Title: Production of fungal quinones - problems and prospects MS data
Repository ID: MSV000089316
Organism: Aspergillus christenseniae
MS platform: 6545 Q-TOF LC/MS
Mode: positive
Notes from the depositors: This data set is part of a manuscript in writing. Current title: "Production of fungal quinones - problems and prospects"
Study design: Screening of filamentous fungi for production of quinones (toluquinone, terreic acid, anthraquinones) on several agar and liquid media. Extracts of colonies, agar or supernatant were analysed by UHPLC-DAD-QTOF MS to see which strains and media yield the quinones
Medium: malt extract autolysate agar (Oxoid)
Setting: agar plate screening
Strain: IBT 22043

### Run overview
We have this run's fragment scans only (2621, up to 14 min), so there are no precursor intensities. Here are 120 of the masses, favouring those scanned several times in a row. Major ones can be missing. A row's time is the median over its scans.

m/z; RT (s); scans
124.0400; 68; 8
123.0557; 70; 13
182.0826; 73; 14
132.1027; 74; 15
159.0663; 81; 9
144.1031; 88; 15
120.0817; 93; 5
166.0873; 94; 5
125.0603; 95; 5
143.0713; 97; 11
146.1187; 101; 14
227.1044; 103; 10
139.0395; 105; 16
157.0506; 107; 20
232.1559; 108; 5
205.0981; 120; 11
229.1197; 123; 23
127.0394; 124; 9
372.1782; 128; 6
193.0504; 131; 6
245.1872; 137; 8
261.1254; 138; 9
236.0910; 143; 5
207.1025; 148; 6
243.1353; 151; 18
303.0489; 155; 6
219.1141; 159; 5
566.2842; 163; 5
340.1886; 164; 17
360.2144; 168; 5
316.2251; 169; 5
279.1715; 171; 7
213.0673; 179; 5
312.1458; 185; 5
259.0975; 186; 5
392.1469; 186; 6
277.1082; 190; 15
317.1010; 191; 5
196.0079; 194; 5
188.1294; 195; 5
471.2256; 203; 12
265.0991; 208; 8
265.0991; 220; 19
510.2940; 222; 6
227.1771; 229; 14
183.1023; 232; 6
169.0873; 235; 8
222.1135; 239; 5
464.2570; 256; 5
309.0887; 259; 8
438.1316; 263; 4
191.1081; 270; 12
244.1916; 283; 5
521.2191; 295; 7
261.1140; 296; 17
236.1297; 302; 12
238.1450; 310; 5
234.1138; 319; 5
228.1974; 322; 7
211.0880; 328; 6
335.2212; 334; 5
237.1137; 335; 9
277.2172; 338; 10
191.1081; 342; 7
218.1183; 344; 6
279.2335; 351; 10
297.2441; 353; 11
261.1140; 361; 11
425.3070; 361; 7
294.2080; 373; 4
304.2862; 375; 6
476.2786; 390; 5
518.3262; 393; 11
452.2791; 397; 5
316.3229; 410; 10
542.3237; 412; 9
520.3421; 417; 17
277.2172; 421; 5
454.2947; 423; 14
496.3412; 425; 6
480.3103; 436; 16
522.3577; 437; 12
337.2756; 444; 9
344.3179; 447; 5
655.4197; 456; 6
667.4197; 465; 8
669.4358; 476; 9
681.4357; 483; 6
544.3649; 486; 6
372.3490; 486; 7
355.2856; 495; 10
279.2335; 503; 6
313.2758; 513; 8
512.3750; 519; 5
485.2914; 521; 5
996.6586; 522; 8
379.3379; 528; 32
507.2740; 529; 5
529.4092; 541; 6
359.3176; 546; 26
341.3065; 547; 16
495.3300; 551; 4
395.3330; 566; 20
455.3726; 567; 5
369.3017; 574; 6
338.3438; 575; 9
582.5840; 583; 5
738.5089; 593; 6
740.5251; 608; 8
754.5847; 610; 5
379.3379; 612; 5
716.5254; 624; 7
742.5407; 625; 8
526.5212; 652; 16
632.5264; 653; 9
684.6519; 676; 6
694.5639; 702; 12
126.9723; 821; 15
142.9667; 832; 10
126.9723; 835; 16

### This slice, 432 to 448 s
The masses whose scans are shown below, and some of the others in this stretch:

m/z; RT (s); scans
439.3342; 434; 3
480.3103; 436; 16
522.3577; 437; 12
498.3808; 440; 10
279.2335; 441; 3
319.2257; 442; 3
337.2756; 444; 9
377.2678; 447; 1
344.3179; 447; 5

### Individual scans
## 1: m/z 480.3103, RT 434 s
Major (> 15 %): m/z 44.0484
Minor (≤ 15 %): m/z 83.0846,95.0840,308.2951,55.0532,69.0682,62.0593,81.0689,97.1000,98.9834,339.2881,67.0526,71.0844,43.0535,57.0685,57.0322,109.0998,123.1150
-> Tentatively the lipid LPE 18:1 (C23H46NO7P, [M+H]+). Estimated probability 0.61.
Peaks:
  43.0535 C3H7+
  44.0484 C2H6N+
  55.0532 C4H7+
  62.0593 C2H8NO+
  71.0844 C5H11+
  81.0689 C6H9+
  83.0846 C6H11+
  95.0840 C7H11+
  97.1000 C7H13+
  98.9834 H4O4P+
  339.2881 C21H39O3+

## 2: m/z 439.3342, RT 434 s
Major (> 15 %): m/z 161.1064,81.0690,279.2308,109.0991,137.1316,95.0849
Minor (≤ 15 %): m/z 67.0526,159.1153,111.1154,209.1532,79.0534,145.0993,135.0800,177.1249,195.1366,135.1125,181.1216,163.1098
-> Tentative composition C28H43N2O2+. Estimated probability 0.50.
Peaks:
  79.0534 C6H7+
  81.0690 C6H9+
  95.0849 C7H11+
  111.1154 C8H15+
  135.0800 C9H11O+
  137.1316 C10H17+
  145.0993 C11H13+
  159.1153 C12H15+
  161.1064 C10H13N2+
  209.1532 C13H21O2+
  279.2308 C18H31O2+

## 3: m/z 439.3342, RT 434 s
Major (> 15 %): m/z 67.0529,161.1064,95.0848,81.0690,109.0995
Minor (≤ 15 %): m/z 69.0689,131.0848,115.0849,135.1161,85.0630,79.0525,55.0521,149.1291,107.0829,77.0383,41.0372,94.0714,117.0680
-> Tentative composition C28H43N2O2+. Estimated probability 0.54.
Peaks:
  67.0529 C5H7+
  69.0689 C5H9+
  77.0383 C6H5+
  81.0690 C6H9+
  95.0848 C7H11+
  109.0995 C8H13+
  115.0849 C5H11N2O+
  131.0848 C10H11+
  135.1161 C10H15+
  161.1064 C10H13N2+

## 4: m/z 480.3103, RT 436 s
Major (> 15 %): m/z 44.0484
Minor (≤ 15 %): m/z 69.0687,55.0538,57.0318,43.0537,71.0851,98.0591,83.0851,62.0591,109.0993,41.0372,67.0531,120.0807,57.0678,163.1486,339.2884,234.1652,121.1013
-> Tentatively the lipid LPE 18:1 (C23H46NO7P, [M+H]+). Estimated probability 0.59.
Peaks:
  43.0537 C3H7+
  44.0484 C2H6N+
  55.0538 C4H7+
  62.0591 C2H8NO+
  67.0531 C5H7+
  69.0687 C5H9+
  71.0851 C5H11+
  83.0851 C6H11+
  98.0591 C5H8NO+
  120.0807 C8H10N+
  339.2884 C21H39O3+

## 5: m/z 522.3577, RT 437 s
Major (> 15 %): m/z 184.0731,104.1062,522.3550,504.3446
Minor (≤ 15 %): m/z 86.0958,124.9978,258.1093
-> Level 3: LPC 18:1 | C26H52NO7P | [M+H]+.
Peaks:
  86.0958 C5H12N+
  104.1062 C5H14NO+
  522.3550 C26H53NO7P+ (precursor)

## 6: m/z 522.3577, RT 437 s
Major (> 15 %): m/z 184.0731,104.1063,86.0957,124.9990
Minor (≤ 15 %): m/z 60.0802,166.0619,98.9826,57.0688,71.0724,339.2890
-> [M+H]+ of LPC 18:1, C26H52NO7P (rule-based lipid annotation).
Peaks:
  60.0802 C3H10N+
  86.0957 C5H12N+
  104.1063 C5H14NO+
  124.9990 C2H6O4P+
  166.0619 C5H13NO3P+

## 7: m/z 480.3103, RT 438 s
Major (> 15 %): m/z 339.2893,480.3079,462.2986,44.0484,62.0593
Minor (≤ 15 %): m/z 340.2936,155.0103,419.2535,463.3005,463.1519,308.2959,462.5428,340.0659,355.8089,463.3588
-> [M+H]+ of LPE 18:1, C23H46NO7P (rule-based lipid annotation).
Peaks:
  44.0484 C2H6N+
  62.0593 C2H8NO+
  419.2535 C21H40O6P+ loss of C2H7NO
  480.3079 C23H47NO7P+ (precursor)

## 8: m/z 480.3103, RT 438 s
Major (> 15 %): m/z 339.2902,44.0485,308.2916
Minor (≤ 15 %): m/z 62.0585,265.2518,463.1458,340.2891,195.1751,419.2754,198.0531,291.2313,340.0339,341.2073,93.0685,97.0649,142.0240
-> Tentative composition C23H47NO7P+. This scan alone may not settle the call.

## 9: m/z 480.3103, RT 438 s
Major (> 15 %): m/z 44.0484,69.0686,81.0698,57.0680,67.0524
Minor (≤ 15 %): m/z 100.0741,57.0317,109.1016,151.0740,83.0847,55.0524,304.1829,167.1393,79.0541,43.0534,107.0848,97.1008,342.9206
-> Tentatively the lipid LPE 18:1 (C23H46NO7P, [M+H]+). Estimated probability 0.57.
Peaks:
  43.0534 C3H7+
  44.0484 C2H6N+
  69.0686 C5H9+
  79.0541 C6H7+
  81.0698 C6H9+
  83.0847 C6H11+
  97.1008 C7H13+
  100.0741 C5H10NO+
  107.0848 C8H11+
  151.0740 C9H11O2+

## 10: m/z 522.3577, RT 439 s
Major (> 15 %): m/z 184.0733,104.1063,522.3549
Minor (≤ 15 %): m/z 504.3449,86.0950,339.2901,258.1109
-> [M+H]+ of LPC 18:1, C26H52NO7P (rule-based lipid annotation).
Peaks:
  86.0950 C5H12N+
  104.1063 C5H14NO+
  522.3549 C26H53NO7P+ (precursor)

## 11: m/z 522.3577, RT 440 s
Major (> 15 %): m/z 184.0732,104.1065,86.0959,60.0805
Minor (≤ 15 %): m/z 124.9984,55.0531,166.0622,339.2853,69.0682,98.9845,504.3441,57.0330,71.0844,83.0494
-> Lipid: LPC 18:1 (C26H52NO7P, [M+H]+).
Peaks:
  55.0531 C4H7+
  60.0805 C3H10N+
  86.0959 C5H12N+
  104.1065 C5H14NO+
  124.9984 C2H6O4P+
  166.0622 C5H13NO3P+
  339.2853 C21H39O3+

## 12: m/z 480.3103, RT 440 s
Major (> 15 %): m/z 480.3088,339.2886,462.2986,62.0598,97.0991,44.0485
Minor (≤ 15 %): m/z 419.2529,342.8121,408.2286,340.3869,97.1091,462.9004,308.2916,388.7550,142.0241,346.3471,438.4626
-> Level 3: LPE 18:1 | C23H46NO7P | [M+H]+.
Peaks:
  44.0485 C2H6N+
  62.0598 C2H8NO+
  308.2916 C20H38NO+
  339.2886 C21H39O3+
  419.2529 C21H40O6P+ loss of C2H7NO
  480.3088 C23H47NO7P+ (precursor)

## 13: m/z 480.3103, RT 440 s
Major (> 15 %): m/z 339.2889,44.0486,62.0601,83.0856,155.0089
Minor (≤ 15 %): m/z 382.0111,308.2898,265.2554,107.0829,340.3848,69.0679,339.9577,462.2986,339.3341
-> Lipid: LPE 18:1 (C23H46NO7P, [M+H]+).
Peaks:
  44.0486 C2H6N+
  62.0601 C2H8NO+
  83.0856 C6H11+
  155.0089 C3H8O5P+
  339.2889 C21H39O3+

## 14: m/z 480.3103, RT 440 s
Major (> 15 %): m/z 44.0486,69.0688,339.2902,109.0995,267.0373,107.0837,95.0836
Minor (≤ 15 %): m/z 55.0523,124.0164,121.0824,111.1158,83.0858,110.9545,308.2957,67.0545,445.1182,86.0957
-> Tentatively the lipid LPE 18:1 (C23H46NO7P, [M+H]+). Estimated probability 0.50.
Peaks:
  44.0486 C2H6N+
  67.0545 C5H7+
  69.0688 C5H9+
  83.0858 C6H11+
  86.0957 C5H12N+
  109.0995 C8H13+
  111.1158 C8H15+

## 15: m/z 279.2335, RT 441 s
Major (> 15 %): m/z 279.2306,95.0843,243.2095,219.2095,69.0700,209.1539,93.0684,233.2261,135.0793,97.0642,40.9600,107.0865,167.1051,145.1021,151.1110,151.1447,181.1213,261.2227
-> The ion is C18H31O2+. Estimated probability 1.00.
Peaks:
  69.0700 C5H9+
  93.0684 C7H9+
  95.0843 C7H11+
  97.0642 C6H9O+
  135.0793 C9H11O+
  151.1110 C10H15O+
  167.1051 C10H15O2+
  181.1213 C11H17O2+ loss of C7H14
  219.2095 C16H27+ loss of C2H4O2
  233.2261 C17H29+ loss of CH2O2
  243.2095 C18H27+ loss of 2 H2O
  279.2306 C18H31O2+ (precursor)

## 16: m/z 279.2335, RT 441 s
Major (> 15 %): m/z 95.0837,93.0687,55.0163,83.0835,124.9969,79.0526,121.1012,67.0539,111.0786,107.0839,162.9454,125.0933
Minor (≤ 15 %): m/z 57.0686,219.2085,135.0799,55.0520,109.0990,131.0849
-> The ion is C18H31O2+. Much of the strong signal is not assigned to this ion.

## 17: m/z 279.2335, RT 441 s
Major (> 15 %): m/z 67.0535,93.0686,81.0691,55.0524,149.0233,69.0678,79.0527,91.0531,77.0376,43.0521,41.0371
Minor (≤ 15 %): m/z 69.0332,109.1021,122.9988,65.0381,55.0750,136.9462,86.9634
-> Likely formula C18H30O2 ([M+H]+, ion C18H31O2+). Estimated probability 0.71.
Peaks:
  65.0381 C5H5+
  67.0535 C5H7+
  69.0332 C4H5O+
  77.0376 C6H5+
  79.0527 C6H7+
  81.0691 C6H9+
  91.0531 C7H7+
  93.0686 C7H9+

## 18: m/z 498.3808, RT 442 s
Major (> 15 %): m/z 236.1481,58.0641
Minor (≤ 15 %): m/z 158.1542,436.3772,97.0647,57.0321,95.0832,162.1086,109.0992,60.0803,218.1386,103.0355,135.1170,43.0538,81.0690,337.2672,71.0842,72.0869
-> Likely formula C28H51NO6 ([M+H]+, ion C28H52NO6+). Estimated probability 0.70.
Peaks:
  43.0538 C3H7+
  57.0321 C3H5O+
  58.0641 C3H8N+
  60.0803 C3H10N+
  71.0842 C5H11+
  81.0690 C6H9+
  97.0647 C6H9O+
  236.1481 C10H22NO5+
  436.3772 C27H50NO3+ loss of CH2O3

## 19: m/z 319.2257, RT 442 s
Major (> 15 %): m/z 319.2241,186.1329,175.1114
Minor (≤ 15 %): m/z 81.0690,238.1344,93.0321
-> Small ions: 81.0690 C6H9+.

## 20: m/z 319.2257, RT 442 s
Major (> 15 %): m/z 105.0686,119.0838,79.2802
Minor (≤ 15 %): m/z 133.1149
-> Tentative composition C18H32NaO3+. Estimated probability 0.52.
Peaks:
  105.0686 C8H9+
  119.0838 C9H11+

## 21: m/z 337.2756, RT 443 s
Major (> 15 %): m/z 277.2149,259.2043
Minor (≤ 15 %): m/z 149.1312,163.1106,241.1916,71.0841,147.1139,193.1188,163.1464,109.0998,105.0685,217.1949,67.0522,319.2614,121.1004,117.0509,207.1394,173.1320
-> The ion is C21H37O3+. Estimated probability 0.99.
Peaks:
  71.0841 C5H11+
  105.0685 C8H9+
  109.0998 C8H13+
  121.1004 C9H13+
  149.1312 C11H17+
  163.1106 C11H15O+
  163.1464 C12H19+
  173.1320 C13H17+
  259.2043 C18H27O+
  277.2149 C18H29O2+ loss of C3H8O
  319.2614 C21H35O2+ loss of H2O

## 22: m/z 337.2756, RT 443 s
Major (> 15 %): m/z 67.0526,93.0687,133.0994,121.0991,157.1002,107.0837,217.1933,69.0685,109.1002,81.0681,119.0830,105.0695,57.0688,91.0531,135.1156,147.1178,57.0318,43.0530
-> The ion is C21H37O3+. Estimated probability 0.98.
Peaks:
  43.0530 C3H7+
  57.0688 C4H9+
  69.0685 C5H9+
  91.0531 C7H7+
  93.0687 C7H9+
  105.0695 C8H9+
  109.1002 C8H13+
  133.0994 C10H13+
  135.1156 C10H15+
  157.1002 C12H13+
  217.1933 C16H25+

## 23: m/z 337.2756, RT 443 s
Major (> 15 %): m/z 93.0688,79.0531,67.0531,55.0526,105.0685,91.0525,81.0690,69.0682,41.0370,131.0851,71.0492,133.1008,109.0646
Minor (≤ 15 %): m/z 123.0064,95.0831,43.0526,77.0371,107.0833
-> Likely formula C21H36O3 ([M+H]+, ion C21H37O3+). Estimated probability 0.85.
Peaks:
  67.0531 C5H7+
  71.0492 C4H7O+
  77.0371 C6H5+
  79.0531 C6H7+
  81.0690 C6H9+
  93.0688 C7H9+
  105.0685 C8H9+
  109.0646 C7H9O+
  131.0851 C10H11+
  133.1008 C10H13+

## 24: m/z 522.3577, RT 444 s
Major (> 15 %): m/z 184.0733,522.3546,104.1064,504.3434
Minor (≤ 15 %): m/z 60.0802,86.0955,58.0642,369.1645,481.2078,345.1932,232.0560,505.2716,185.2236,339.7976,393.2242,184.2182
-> LPC 18:1, C26H52NO7P, [M+H]+; lysophosphatidylcholine by its class-specific fragments.
Peaks:
  58.0642 C3H8N+
  60.0802 C3H10N+
  86.0955 C5H12N+
  104.1064 C5H14NO+
  504.3434 C26H51NO6P+ loss of H2O
  522.3546 C26H53NO7P+ (precursor)

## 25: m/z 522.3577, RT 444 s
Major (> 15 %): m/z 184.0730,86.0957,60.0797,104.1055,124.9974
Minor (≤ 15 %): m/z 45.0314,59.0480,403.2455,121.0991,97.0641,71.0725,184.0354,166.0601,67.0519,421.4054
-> [M+H]+ of LPC 18:1, C26H52NO7P (rule-based lipid annotation).
Peaks:
  59.0480 C3H7O+
  60.0797 C3H10N+
  86.0957 C5H12N+
  97.0641 C6H9O+
  104.1055 C5H14NO+
  184.0730 C5H15NO4P+

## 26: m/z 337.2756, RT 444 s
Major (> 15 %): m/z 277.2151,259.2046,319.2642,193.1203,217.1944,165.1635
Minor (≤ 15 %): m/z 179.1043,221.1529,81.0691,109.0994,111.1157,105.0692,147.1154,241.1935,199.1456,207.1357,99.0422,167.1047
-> The ion is C21H37O3+. Estimated probability 0.97.
Peaks:
  81.0691 C6H9+
  105.0692 C8H9+
  109.0994 C8H13+
  111.1157 C8H15+
  147.1154 C11H15+
  165.1635 C12H21+
  167.1047 C10H15O2+
  179.1043 C11H15O2+
  193.1203 C12H17O2+
  207.1357 C13H19O2+
  217.1944 C16H25+
  221.1529 C14H21O2+
  241.1935 C18H25+
  259.2046 C18H27O+
  277.2151 C18H29O2+ loss of C3H8O

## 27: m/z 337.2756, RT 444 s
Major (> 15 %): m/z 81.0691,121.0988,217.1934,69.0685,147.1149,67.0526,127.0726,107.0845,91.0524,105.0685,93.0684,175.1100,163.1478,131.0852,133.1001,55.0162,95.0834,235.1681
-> The ion is C21H37O3+. Estimated probability 0.99.
Peaks:
  69.0685 C5H9+
  81.0691 C6H9+
  93.0684 C7H9+
  105.0685 C8H9+
  107.0845 C8H11+
  131.0852 C10H11+
  133.1001 C10H13+
  147.1149 C11H15+
  163.1478 C12H19+
  175.1100 C12H15O+
  217.1934 C16H25+
  235.1681 C15H23O2+
Possible structures for C21H36O3 [M+H]+ (probability):
  Pregnanetriol, CC(O)C1(O)CCC2C3CCC4CC(O)CCC4(C)C3CCC21C: 0.36
  CC12CC(CO)C(O)CC1CCC1C2CCC2(C)C1CCC2(C)O: 0.06
  COC1(OC)CCC2(C)C(CCC3C4CCC(O)C4(C)CCC32)C1: 0.04
  something else: 0.54

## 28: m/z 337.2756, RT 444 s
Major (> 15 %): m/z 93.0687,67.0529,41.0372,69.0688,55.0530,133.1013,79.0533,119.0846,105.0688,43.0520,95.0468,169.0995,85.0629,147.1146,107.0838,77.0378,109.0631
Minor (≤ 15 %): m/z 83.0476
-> The ion is C21H37O3+. Estimated probability 0.97.
Peaks:
  55.0530 C4H7+
  67.0529 C5H7+
  69.0688 C5H9+
  77.0378 C6H5+
  79.0533 C6H7+
  83.0476 C5H7O+
  93.0687 C7H9+
  105.0688 C8H9+
  107.0838 C8H11+
  109.0631 C7H9O+
  119.0846 C9H11+
  169.0995 C13H13+

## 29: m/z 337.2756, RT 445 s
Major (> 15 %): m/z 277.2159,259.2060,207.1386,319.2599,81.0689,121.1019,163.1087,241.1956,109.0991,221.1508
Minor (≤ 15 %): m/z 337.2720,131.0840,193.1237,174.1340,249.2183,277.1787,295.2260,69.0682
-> Tentative composition C21H37O3+. Estimated probability 0.80.
Peaks:
  81.0689 C6H9+
  131.0840 C10H11+
  221.1508 C14H21O2+
  249.2183 C17H29O+ loss of C4H8O2
  277.2159 C18H29O2+ loss of C3H8O
  295.2260 C18H31O3+ loss of C3H6
  319.2599 C21H35O2+ loss of H2O
  337.2720 C21H37O3+ (precursor)

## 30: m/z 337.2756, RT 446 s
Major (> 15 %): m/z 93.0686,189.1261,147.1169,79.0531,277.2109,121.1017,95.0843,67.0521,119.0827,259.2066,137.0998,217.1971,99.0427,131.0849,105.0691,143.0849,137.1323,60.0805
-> The ion is C21H37O3+.

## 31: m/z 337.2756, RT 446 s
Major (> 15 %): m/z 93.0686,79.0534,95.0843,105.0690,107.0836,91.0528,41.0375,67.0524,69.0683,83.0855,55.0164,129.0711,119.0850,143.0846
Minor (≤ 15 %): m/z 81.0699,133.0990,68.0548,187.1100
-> The ion is C21H37O3+. Estimated probability 0.99.
Peaks:
  41.0375 C3H5+
  79.0534 C6H7+
  81.0699 C6H9+
  83.0855 C6H11+
  91.0528 C7H7+
  93.0686 C7H9+
  95.0843 C7H11+
  105.0690 C8H9+
  119.0850 C9H11+
  143.0846 C11H11+

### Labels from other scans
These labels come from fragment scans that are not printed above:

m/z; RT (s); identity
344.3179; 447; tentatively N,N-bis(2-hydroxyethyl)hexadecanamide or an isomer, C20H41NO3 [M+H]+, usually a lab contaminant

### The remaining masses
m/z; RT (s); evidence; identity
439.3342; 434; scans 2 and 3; tentatively C28H43N2O2+
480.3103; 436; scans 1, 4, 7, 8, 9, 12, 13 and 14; LPE 18:1, C23H46NO7P [M+H]+
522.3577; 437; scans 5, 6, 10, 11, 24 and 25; LPC 18:1, C26H52NO7P [M+H]+
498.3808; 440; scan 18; probably C28H51NO6 [M+H]+
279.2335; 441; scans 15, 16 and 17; probably C18H30O2 [M+H]+
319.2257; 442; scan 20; tentatively C18H32NaO3+
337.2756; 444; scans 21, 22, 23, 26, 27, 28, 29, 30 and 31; probably C21H36O3 [M+H]+
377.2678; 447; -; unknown